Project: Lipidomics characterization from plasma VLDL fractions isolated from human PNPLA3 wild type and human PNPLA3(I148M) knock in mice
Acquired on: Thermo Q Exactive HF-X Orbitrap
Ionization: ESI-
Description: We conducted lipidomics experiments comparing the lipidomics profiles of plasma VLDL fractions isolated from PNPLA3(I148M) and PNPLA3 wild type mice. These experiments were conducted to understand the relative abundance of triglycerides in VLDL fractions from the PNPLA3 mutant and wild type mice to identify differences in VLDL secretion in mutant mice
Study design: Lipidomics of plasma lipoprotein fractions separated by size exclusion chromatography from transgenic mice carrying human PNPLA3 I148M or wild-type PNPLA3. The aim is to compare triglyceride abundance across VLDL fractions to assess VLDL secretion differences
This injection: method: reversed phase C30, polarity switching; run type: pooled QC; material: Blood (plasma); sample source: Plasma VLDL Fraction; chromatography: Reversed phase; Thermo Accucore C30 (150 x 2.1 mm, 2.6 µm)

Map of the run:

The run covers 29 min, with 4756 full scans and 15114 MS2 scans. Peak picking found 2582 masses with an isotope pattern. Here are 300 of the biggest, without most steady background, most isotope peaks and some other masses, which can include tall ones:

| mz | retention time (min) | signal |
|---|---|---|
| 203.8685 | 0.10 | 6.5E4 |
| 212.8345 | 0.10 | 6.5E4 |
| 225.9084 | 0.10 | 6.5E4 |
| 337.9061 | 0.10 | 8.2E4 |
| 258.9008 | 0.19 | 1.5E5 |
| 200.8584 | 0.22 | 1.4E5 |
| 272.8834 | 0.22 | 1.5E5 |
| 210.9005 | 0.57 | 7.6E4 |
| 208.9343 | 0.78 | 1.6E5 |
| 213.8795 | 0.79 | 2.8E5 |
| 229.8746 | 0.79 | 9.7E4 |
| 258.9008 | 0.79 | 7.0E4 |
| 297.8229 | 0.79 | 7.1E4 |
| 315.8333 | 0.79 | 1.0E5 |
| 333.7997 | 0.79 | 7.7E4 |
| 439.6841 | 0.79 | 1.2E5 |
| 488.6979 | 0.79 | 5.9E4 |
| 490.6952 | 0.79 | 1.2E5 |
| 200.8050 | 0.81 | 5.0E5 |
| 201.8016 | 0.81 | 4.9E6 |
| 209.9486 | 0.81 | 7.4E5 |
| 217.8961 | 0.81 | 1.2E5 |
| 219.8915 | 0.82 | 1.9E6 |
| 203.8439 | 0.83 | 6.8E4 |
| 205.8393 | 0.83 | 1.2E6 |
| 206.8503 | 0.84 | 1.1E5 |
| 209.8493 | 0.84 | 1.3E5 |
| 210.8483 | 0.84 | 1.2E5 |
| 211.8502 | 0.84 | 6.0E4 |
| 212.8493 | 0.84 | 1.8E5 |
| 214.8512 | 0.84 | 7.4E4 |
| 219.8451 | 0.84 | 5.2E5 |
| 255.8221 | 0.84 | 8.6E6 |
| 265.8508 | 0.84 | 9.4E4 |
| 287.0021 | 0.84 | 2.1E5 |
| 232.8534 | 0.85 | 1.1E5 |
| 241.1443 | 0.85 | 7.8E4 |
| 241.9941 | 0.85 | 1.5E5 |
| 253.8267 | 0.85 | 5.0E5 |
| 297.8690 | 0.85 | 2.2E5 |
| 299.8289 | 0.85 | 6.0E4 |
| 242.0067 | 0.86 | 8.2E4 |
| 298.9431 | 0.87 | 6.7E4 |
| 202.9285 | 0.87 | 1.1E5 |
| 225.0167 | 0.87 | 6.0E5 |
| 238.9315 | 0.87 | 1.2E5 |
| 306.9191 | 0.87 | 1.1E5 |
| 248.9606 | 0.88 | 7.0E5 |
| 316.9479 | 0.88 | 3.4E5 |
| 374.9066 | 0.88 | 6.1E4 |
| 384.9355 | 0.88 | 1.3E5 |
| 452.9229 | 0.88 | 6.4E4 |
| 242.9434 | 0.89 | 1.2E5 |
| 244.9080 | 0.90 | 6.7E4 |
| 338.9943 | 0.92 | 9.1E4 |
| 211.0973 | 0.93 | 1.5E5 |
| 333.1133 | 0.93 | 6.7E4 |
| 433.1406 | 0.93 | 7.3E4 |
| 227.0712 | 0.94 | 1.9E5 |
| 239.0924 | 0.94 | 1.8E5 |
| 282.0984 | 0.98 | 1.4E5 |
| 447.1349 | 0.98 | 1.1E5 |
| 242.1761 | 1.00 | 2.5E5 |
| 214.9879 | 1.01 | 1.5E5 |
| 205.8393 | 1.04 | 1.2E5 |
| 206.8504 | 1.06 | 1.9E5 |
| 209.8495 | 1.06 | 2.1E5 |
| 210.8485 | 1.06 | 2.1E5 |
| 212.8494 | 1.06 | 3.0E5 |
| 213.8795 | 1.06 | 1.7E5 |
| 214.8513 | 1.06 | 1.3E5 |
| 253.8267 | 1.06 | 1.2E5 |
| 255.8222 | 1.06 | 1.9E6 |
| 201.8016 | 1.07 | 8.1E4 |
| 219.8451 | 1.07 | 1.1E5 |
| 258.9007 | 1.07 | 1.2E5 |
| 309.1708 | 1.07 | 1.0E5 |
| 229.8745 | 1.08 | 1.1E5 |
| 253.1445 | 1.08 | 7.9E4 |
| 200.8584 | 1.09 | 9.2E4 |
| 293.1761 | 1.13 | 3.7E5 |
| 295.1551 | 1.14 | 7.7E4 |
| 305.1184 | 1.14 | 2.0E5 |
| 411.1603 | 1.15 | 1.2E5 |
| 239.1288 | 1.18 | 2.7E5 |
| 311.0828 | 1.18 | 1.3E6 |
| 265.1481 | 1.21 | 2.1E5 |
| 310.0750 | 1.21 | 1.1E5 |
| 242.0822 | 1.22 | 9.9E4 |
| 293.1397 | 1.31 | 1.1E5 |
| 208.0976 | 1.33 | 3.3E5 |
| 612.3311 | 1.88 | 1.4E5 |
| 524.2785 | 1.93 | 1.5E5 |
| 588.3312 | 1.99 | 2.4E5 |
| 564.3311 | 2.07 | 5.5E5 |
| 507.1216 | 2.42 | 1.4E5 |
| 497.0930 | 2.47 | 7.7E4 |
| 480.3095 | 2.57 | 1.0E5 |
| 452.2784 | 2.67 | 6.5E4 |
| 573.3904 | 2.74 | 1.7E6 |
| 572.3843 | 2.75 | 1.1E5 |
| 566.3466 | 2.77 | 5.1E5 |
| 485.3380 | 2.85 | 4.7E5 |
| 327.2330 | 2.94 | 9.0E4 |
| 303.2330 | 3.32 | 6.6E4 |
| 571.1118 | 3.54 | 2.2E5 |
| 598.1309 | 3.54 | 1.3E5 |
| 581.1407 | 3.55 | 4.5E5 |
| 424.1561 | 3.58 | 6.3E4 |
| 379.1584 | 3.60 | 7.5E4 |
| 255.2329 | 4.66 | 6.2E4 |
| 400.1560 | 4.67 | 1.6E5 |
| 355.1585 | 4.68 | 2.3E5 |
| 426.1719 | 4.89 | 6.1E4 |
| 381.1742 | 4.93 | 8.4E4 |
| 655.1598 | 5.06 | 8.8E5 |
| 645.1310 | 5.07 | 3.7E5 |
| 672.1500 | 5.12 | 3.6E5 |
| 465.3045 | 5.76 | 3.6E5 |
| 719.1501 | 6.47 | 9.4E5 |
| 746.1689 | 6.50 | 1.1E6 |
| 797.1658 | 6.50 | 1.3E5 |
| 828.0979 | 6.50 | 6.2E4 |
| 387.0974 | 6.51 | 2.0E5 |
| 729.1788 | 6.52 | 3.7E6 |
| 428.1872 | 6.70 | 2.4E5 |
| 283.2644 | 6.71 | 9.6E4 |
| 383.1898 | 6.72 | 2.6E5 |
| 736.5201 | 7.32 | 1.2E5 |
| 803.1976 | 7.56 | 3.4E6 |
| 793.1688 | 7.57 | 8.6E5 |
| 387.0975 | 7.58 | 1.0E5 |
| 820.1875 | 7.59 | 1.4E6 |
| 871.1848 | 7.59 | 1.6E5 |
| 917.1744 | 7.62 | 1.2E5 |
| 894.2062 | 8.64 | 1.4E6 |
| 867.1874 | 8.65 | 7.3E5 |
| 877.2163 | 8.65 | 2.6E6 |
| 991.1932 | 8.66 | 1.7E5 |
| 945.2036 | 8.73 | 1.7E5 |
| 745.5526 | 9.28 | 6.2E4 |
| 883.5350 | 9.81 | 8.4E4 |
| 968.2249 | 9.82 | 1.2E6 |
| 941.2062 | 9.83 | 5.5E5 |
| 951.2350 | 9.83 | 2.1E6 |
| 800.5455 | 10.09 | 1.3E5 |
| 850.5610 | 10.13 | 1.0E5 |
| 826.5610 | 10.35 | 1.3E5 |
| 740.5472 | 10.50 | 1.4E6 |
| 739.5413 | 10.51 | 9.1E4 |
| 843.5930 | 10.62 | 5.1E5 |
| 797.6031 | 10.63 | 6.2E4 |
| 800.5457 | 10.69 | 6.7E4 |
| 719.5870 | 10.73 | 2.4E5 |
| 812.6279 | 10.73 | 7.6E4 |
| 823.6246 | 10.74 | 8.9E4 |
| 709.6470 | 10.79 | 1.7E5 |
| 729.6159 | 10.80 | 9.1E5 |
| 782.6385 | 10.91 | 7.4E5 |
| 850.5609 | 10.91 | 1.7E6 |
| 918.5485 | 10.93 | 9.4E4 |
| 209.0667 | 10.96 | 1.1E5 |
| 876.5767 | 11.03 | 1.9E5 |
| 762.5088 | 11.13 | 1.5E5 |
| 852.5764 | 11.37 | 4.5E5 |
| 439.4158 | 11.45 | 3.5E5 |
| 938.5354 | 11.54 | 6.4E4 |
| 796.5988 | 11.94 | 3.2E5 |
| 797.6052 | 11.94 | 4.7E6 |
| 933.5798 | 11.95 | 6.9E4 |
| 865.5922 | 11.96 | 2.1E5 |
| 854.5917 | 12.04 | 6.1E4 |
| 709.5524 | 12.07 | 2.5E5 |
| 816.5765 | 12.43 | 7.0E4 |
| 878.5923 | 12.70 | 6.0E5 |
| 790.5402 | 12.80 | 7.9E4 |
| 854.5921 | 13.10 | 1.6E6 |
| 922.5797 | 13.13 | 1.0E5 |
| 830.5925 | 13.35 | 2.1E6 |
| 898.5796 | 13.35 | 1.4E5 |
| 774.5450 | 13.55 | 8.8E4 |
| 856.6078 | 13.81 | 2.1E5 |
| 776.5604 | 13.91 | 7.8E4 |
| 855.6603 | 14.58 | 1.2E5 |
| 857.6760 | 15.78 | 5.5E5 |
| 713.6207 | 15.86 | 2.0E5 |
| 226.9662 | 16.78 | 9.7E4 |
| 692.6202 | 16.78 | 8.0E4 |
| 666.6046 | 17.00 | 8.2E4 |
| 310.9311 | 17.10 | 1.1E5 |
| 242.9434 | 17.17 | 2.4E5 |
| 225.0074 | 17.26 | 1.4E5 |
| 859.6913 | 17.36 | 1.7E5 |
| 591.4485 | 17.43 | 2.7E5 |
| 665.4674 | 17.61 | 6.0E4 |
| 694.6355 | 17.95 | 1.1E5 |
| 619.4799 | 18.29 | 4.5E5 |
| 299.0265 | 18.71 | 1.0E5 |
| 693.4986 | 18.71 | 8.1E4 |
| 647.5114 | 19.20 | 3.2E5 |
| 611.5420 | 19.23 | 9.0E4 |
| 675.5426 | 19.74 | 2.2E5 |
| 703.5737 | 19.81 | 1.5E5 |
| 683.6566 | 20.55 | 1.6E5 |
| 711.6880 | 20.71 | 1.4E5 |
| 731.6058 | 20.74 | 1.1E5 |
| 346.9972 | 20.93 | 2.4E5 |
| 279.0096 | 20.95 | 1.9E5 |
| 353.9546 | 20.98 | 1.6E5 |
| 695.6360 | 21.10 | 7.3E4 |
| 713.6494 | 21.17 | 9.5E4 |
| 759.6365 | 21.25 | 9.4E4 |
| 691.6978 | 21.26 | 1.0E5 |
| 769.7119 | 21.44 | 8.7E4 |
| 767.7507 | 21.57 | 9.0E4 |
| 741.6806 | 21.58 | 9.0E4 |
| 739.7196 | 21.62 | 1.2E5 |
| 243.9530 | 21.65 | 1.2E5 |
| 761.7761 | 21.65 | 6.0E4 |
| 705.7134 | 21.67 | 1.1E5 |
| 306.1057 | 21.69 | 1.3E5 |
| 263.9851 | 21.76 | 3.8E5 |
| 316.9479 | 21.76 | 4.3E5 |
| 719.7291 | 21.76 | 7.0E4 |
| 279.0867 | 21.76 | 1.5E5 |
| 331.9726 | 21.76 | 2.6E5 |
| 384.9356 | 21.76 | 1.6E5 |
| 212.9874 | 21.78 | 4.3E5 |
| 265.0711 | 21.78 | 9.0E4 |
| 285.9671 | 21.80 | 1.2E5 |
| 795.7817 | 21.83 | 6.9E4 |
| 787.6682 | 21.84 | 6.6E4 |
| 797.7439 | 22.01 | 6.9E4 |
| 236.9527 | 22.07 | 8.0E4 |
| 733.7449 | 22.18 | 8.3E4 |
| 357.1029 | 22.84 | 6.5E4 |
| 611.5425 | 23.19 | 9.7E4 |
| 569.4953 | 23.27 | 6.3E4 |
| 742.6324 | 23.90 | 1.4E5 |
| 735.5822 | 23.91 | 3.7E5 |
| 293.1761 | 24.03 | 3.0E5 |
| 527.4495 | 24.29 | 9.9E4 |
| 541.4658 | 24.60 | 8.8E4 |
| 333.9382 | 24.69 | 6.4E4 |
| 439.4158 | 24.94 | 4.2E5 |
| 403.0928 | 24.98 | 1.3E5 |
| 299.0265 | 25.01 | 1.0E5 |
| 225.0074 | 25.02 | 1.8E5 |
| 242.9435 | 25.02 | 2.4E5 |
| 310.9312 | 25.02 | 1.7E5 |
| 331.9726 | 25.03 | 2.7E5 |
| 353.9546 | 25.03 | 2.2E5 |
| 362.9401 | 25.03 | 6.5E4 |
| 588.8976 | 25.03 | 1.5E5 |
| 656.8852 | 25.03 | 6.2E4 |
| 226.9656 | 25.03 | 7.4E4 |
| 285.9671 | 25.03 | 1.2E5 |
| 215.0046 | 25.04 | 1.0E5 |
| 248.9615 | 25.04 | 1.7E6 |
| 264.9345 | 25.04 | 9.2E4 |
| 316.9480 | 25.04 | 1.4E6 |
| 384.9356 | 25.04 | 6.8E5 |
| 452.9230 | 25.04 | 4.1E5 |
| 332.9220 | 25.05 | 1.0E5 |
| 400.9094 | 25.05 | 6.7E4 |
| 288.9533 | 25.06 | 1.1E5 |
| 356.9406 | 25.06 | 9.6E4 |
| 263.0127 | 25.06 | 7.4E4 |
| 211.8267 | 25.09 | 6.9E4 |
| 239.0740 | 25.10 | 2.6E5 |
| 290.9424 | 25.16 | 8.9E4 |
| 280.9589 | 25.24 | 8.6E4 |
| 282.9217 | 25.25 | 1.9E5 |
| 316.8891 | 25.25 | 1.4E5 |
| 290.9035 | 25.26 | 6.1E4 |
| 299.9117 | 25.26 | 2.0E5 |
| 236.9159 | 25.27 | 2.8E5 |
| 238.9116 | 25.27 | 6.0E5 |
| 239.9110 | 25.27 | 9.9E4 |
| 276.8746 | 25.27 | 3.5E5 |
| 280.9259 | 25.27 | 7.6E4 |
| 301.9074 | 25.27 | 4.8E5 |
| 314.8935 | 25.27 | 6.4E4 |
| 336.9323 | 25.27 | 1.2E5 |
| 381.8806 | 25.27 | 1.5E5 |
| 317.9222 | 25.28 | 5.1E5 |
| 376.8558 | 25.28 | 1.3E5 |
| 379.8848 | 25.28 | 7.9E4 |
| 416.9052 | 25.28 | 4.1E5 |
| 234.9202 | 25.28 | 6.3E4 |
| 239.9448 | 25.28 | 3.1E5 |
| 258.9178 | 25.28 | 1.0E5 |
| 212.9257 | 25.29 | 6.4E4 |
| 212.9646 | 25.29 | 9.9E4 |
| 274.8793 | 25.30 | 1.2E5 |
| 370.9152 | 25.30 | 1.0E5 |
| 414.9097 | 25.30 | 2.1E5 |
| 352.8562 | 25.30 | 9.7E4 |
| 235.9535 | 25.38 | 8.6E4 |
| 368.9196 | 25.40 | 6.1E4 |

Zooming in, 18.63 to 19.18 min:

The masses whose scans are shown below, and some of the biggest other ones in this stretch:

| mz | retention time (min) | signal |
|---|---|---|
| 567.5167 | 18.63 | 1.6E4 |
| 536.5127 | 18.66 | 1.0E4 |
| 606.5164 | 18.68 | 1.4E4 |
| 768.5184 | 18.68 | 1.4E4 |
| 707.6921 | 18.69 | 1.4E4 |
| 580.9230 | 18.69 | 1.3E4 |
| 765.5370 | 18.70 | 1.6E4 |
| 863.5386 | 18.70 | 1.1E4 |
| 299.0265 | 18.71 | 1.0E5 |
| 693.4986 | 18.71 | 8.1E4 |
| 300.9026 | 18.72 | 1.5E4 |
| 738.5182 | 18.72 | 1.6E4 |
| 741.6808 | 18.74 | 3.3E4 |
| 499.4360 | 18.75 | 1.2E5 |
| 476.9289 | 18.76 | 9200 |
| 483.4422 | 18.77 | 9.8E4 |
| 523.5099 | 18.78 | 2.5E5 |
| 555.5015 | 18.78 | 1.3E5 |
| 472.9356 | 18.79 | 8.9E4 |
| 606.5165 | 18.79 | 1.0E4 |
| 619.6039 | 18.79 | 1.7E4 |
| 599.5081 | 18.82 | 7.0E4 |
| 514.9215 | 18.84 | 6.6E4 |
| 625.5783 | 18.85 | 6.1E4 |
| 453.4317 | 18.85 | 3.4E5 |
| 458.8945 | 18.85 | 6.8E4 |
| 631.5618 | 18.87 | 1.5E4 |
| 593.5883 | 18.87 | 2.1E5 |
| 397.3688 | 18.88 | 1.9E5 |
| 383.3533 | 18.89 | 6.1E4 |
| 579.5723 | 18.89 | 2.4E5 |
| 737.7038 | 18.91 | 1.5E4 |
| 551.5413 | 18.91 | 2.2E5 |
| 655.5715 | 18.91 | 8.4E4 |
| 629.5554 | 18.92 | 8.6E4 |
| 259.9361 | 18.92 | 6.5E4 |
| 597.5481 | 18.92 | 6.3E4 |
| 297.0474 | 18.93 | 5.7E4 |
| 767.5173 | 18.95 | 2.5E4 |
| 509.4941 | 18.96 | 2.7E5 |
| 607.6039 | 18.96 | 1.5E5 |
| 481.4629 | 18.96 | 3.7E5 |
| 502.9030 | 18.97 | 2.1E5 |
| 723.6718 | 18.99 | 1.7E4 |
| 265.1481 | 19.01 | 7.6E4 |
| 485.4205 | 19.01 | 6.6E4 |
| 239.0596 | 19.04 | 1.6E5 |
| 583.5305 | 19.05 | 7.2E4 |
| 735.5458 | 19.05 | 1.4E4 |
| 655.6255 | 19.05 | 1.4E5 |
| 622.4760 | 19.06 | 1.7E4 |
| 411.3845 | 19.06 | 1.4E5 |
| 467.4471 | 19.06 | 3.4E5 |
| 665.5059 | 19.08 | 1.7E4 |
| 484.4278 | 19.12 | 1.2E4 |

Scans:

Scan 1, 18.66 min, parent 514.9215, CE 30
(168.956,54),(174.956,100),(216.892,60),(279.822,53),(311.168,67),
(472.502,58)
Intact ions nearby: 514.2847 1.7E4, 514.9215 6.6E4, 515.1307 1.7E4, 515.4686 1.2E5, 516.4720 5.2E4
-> Reads as inorganic or metal-containing ion. (p = 0.65)

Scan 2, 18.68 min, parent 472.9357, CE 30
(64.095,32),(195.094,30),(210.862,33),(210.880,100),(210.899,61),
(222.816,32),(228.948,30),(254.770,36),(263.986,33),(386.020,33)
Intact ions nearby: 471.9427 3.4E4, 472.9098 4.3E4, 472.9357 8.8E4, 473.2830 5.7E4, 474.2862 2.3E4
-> Reads as inorganic or metal-containing ion. (p = 0.65) The spectrum may be mixed.

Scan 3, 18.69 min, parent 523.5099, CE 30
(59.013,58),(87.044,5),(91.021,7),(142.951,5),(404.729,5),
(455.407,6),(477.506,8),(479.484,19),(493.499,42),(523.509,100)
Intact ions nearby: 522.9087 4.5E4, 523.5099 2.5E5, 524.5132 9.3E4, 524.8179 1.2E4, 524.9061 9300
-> Composition C34H67O3-; not identified further.

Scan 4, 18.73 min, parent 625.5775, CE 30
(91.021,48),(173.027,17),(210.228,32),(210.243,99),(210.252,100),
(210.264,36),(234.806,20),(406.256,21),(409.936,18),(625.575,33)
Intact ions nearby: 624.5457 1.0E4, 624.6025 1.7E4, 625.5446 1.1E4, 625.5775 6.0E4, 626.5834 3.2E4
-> Tentative composition C39H77O5-. This ion alone may not settle the call. Much of the strong signal is not assigned to this ion.

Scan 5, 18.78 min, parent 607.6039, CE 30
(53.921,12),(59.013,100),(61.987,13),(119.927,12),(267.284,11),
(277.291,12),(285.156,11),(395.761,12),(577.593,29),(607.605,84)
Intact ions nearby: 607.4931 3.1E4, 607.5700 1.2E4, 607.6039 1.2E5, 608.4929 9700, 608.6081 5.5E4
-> Tentative composition C40H79O3-. This scan alone may not settle the call.

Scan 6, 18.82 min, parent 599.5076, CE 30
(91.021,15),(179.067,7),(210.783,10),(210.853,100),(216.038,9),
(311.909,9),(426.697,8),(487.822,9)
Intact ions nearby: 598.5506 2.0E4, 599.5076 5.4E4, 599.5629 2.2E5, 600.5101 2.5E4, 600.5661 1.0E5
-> Reads as inorganic or metal-containing ion. (p = 0.65) The spectrum may be mixed.

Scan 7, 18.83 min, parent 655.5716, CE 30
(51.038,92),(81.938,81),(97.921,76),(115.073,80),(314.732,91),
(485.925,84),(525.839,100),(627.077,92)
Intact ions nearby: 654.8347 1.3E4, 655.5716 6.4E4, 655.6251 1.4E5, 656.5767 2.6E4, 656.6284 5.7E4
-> Reads as inorganic or metal-containing ion. (p = 0.65) The spectrum may be mixed.

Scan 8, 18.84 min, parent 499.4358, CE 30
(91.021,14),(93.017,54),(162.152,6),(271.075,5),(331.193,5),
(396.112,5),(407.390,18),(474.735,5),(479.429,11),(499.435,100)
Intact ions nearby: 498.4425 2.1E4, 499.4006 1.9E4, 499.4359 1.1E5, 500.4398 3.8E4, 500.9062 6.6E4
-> Tentative composition C30H59O5-. This ion alone may not settle the call.

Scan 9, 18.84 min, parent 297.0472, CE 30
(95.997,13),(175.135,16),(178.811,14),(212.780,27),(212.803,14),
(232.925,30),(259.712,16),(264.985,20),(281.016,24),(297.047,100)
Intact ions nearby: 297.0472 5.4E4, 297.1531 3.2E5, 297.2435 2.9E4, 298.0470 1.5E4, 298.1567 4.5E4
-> Reads as inorganic or metal-containing ion. (p = 0.65) The spectrum may be mixed.

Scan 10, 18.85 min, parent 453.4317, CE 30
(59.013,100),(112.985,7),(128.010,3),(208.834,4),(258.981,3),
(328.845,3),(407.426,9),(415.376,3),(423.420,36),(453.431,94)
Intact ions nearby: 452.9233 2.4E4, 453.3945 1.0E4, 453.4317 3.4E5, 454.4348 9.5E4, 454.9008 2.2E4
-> Composition C29H57O3-; not identified further.

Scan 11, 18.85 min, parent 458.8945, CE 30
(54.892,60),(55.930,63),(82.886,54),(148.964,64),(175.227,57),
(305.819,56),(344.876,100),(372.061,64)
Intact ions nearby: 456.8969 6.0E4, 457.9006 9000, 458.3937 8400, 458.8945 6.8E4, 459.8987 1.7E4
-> Reads as inorganic or metal-containing ion. (p = 0.65)

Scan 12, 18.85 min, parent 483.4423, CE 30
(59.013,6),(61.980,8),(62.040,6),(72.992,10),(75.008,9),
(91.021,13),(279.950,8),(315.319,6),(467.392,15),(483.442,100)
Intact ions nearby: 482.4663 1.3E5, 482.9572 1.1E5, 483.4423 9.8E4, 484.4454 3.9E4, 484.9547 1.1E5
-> Tentative composition C30H59O4-. The spectrum may be mixed.

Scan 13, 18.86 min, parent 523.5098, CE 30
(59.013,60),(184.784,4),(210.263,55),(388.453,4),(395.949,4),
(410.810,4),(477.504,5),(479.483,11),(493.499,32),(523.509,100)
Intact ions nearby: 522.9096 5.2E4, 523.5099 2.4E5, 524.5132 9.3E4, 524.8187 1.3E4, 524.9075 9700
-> Composition C34H67O3-; not identified further. This scan alone may not settle the call.

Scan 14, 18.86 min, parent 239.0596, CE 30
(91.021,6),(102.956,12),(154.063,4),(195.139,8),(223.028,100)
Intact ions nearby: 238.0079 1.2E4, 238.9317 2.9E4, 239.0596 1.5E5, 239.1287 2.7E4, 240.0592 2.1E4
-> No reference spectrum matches. Ranked ion formulas (unconfirmed): C11H12ClN2O2-, score 0.19; C8H15O6S-, score 0.13.

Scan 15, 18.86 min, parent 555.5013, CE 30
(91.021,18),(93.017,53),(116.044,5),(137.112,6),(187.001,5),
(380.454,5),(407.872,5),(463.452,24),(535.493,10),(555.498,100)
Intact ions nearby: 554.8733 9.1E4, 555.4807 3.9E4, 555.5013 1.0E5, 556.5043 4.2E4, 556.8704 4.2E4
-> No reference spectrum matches. No confident formula. Mass differences fit HF to 535.493.

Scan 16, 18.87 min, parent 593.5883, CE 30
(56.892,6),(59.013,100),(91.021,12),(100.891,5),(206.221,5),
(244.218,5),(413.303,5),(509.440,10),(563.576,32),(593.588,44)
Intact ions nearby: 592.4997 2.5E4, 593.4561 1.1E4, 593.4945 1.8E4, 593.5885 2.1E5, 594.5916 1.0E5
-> Tentative composition C39H77O3-.

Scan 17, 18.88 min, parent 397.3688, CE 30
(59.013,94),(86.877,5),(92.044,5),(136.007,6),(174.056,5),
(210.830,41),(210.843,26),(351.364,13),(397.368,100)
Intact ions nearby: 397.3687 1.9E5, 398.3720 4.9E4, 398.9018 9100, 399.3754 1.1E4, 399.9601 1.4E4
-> Composition C25H49O3-; not identified further.

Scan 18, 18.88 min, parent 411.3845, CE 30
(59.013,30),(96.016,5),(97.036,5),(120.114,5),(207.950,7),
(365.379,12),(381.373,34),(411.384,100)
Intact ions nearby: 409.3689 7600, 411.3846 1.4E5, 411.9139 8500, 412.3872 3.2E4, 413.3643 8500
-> Composition C26H51O3-; not identified further.

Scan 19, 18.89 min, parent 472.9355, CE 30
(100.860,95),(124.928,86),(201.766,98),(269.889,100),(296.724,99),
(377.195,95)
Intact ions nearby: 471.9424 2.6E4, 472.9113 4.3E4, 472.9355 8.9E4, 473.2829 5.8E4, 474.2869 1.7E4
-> Reads as inorganic or metal-containing ion. (p = 0.65) The spectrum may be mixed.

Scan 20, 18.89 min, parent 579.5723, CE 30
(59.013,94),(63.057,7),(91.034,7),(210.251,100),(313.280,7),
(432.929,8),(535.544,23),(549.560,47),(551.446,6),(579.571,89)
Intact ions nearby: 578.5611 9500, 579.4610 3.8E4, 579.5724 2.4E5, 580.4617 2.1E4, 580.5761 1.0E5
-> Tentative composition C38H75O3-.

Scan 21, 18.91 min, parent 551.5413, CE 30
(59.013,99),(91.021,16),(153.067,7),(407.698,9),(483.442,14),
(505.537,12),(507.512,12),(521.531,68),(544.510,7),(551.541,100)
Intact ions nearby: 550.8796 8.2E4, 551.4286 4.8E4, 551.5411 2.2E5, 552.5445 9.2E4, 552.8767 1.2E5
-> Composition C36H71O3-; not identified further.

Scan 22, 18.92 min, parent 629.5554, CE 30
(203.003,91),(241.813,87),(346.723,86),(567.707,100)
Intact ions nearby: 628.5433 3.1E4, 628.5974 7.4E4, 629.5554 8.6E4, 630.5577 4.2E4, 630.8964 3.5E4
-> Reads as inorganic or metal-containing ion. (p = 0.65)

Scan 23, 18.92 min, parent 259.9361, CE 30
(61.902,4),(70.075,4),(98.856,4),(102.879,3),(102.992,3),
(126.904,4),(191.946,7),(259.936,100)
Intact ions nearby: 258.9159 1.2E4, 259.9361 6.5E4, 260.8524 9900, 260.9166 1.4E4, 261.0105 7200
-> Reads as inorganic or metal-containing ion. (p = 0.65)

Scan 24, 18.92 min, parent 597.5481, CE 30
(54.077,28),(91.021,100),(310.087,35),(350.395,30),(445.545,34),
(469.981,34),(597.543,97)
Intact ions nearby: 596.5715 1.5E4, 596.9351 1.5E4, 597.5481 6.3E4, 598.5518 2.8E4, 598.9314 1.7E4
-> Tentative composition C37H73O5-. This ion alone may not settle the call. Much of the strong signal is not assigned to this ion.

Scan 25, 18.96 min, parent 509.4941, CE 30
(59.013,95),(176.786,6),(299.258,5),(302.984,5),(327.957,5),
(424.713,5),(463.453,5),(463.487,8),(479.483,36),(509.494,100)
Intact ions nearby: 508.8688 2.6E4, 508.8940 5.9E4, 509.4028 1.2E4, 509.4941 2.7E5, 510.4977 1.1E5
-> Tentative composition C33H65O3-. (p = 0.79).
Annotated peaks: m/z 59.013 C2H3O2- | m/z 299.258 C18H35O3- | m/z 463.487 C32H63O- | m/z 479.483 C32H63O2- | m/z 509.494 precursor

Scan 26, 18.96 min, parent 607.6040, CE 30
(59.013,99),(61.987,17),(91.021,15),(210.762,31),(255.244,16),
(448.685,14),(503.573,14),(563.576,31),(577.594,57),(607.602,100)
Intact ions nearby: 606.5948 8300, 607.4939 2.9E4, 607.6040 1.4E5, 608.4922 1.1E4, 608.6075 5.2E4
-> Tentative composition C40H79O3-.

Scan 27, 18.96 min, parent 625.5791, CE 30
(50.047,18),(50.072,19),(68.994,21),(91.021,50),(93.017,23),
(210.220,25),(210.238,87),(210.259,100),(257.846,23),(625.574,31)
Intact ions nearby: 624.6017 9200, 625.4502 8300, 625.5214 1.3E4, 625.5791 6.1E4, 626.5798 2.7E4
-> Tentative composition C39H77O5-. This ion alone may not settle the call. Much of the strong signal is not assigned to this ion.

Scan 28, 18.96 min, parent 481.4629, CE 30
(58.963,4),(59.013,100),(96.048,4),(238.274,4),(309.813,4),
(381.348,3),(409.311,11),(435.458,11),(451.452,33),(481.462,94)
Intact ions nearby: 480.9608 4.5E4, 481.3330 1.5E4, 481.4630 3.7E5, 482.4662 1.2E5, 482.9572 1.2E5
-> Composition C31H61O3-; not identified further.

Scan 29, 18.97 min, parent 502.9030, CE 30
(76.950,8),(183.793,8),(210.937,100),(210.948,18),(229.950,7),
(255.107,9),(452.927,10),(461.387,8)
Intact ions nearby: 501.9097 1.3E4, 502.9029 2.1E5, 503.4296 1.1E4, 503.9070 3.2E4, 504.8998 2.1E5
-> Reads as inorganic or metal-containing ion. (p = 0.65)

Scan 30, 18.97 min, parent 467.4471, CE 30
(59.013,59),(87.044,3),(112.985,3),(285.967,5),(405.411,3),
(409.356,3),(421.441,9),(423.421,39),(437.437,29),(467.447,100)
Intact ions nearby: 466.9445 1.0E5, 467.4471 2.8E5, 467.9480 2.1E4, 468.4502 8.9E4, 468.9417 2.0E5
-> Composition C30H59O3-; not identified further. (p = 0.99).
Annotated peaks: m/z 87.044 C4H7O2- | m/z 405.411 C28H53O- | m/z 421.441 C29H57O- | m/z 423.421 C28H55O2- | m/z 437.437 C29H57O2- | m/z 467.447 precursor

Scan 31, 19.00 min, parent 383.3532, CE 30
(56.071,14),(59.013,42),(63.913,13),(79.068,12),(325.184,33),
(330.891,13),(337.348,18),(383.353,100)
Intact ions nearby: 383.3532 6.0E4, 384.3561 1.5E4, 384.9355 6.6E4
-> Composition C24H47O3-; not identified further.

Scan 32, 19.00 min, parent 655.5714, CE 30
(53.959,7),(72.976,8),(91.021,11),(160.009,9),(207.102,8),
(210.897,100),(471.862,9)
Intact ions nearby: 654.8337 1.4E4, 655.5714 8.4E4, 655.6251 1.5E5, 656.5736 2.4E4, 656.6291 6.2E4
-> Reads as inorganic or metal-containing ion. (p = 0.65) The spectrum may be mixed.

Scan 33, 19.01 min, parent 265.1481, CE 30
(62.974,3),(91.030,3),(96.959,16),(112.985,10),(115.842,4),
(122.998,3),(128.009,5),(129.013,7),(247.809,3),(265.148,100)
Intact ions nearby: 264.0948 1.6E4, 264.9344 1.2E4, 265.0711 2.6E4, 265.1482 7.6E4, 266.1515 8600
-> Composition C12H25O4S-; not identified further. This scan alone may not settle the call.

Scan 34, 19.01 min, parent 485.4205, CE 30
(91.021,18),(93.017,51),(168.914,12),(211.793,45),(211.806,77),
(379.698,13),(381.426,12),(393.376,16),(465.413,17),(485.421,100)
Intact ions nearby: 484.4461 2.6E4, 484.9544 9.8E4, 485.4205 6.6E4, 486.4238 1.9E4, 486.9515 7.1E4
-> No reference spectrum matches. No confident formula. The spectrum may be mixed.

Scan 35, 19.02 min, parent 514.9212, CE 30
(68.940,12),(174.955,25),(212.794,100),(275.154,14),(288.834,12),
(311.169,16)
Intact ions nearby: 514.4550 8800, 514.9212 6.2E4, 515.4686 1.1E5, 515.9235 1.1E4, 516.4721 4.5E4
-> Reads as inorganic or metal-containing ion. (p = 0.65)

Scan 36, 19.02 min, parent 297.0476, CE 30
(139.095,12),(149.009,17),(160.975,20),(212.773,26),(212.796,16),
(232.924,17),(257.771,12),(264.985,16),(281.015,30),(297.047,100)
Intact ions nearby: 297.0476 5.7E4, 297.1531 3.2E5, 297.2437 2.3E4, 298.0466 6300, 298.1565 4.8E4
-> Reads as inorganic or metal-containing ion. (p = 0.65) The spectrum may be mixed.

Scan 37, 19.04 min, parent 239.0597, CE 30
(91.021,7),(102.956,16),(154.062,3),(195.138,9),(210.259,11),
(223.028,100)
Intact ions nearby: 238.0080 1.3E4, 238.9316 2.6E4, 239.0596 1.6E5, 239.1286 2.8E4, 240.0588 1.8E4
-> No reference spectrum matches. Ranked ion formulas (unconfirmed): C8H15O6S-, score 0.19.

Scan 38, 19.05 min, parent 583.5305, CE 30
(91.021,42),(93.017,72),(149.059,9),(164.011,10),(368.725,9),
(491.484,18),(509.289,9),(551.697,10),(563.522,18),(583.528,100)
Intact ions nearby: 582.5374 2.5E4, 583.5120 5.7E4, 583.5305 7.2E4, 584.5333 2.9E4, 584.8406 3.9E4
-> Tentative composition C36H71O5-. This ion alone may not settle the call. Much of the strong signal is not assigned to this ion.

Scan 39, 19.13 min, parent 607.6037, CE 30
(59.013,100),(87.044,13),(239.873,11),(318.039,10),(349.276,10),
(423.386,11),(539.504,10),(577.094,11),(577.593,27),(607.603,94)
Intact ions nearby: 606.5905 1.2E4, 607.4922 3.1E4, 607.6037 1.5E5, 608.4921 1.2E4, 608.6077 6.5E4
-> Tentative composition C40H79O3-. This scan alone may not settle the call.

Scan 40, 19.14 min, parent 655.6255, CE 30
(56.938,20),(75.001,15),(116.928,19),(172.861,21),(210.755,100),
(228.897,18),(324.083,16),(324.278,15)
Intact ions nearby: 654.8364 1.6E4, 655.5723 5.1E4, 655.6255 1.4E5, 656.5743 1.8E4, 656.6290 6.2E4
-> Reads as inorganic or metal-containing ion. (p = 0.65)

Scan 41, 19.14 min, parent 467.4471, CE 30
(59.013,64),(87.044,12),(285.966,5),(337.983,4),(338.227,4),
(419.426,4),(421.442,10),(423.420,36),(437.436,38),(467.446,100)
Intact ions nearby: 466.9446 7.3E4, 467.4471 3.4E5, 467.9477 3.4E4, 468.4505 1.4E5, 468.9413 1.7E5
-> Composition C30H59O3-; not identified further.

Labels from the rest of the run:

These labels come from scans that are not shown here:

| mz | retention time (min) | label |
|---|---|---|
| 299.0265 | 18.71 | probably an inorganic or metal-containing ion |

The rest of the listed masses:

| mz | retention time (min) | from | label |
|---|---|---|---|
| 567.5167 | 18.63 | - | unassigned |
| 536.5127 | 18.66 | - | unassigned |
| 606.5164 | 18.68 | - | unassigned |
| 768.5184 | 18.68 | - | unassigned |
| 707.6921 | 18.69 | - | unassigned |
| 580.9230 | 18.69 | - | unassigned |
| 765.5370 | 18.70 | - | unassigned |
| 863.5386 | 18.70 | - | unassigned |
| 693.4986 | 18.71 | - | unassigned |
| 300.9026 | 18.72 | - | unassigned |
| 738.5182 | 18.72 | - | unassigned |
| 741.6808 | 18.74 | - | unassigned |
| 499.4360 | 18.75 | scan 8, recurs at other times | tentatively C30H59O5- (perhaps background, or a peak's tail) |
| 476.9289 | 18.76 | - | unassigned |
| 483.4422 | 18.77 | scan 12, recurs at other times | tentatively C30H59O4- (the spectrum may be mixed) (perhaps background, or a peak's tail) |
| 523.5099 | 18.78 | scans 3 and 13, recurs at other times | probably C34H67O3- (perhaps background, or a peak's tail) |
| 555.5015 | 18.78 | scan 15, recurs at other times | unassigned (perhaps background, or a peak's tail) |
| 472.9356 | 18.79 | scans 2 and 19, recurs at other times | probably an inorganic or metal-containing ion (perhaps background, or a peak's tail) |
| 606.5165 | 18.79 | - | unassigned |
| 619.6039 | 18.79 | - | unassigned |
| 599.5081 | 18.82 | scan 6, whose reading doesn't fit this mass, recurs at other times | unassigned (perhaps background, or a peak's tail) |
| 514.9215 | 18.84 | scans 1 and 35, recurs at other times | probably an inorganic or metal-containing ion (perhaps background, or a peak's tail) |
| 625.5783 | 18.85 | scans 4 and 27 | tentatively C39H77O5- (the spectrum may be mixed) |
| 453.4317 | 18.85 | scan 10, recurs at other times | probably C29H57O3- (perhaps background, or a peak's tail) |
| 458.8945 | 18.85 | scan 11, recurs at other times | probably an inorganic or metal-containing ion (perhaps background, or a peak's tail) |
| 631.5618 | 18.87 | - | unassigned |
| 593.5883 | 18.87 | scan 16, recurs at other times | tentatively C39H77O3- (perhaps background, or a peak's tail) |
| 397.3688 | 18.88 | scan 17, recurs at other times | probably C25H49O3- (perhaps background, or a peak's tail) |
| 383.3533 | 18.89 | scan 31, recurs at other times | probably C24H47O3- (perhaps background, or a peak's tail) |
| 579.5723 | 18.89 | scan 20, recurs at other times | tentatively C38H75O3- (perhaps background, or a peak's tail) |
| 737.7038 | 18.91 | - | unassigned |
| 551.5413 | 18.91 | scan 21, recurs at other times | probably C36H71O3- (perhaps background, or a peak's tail) |
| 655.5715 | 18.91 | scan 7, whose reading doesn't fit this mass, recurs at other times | unassigned (perhaps background, or a peak's tail) |
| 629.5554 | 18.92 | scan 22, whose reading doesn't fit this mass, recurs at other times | unassigned (perhaps background, or a peak's tail) |
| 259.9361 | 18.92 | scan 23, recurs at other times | probably an inorganic or metal-containing ion (perhaps background, or a peak's tail) |
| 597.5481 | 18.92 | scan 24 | tentatively C37H73O5- (the spectrum may be mixed) |
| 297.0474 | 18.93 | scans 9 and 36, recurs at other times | probably an inorganic or metal-containing ion (perhaps background, or a peak's tail) |
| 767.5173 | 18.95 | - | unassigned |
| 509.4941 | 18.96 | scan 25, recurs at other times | tentatively C33H65O3- (perhaps background, or a peak's tail) |
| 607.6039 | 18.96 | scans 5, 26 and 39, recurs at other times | tentatively C40H79O3- (perhaps background, or a peak's tail) |
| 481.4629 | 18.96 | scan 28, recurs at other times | probably C31H61O3- (perhaps background, or a peak's tail) |
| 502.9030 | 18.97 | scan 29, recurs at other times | probably an inorganic or metal-containing ion (perhaps background, or a peak's tail) |
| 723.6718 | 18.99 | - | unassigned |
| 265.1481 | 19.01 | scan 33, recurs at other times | probably C12H25O4S- (perhaps background, or a peak's tail) |
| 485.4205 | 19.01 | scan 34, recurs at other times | unassigned (perhaps background, or a peak's tail) |
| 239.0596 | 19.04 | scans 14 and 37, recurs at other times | unassigned (perhaps background, or a peak's tail) |
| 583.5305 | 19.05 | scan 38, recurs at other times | tentatively C36H71O5- (the spectrum may be mixed) (perhaps background, or a peak's tail) |
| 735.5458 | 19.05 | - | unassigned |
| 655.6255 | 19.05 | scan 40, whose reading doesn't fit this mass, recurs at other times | unassigned (perhaps background, or a peak's tail) |
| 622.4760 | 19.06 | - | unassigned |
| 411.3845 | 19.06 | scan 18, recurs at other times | probably C26H51O3- (perhaps background, or a peak's tail) |
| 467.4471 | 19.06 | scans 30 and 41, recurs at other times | C30H59O3- (perhaps background, or a peak's tail) |
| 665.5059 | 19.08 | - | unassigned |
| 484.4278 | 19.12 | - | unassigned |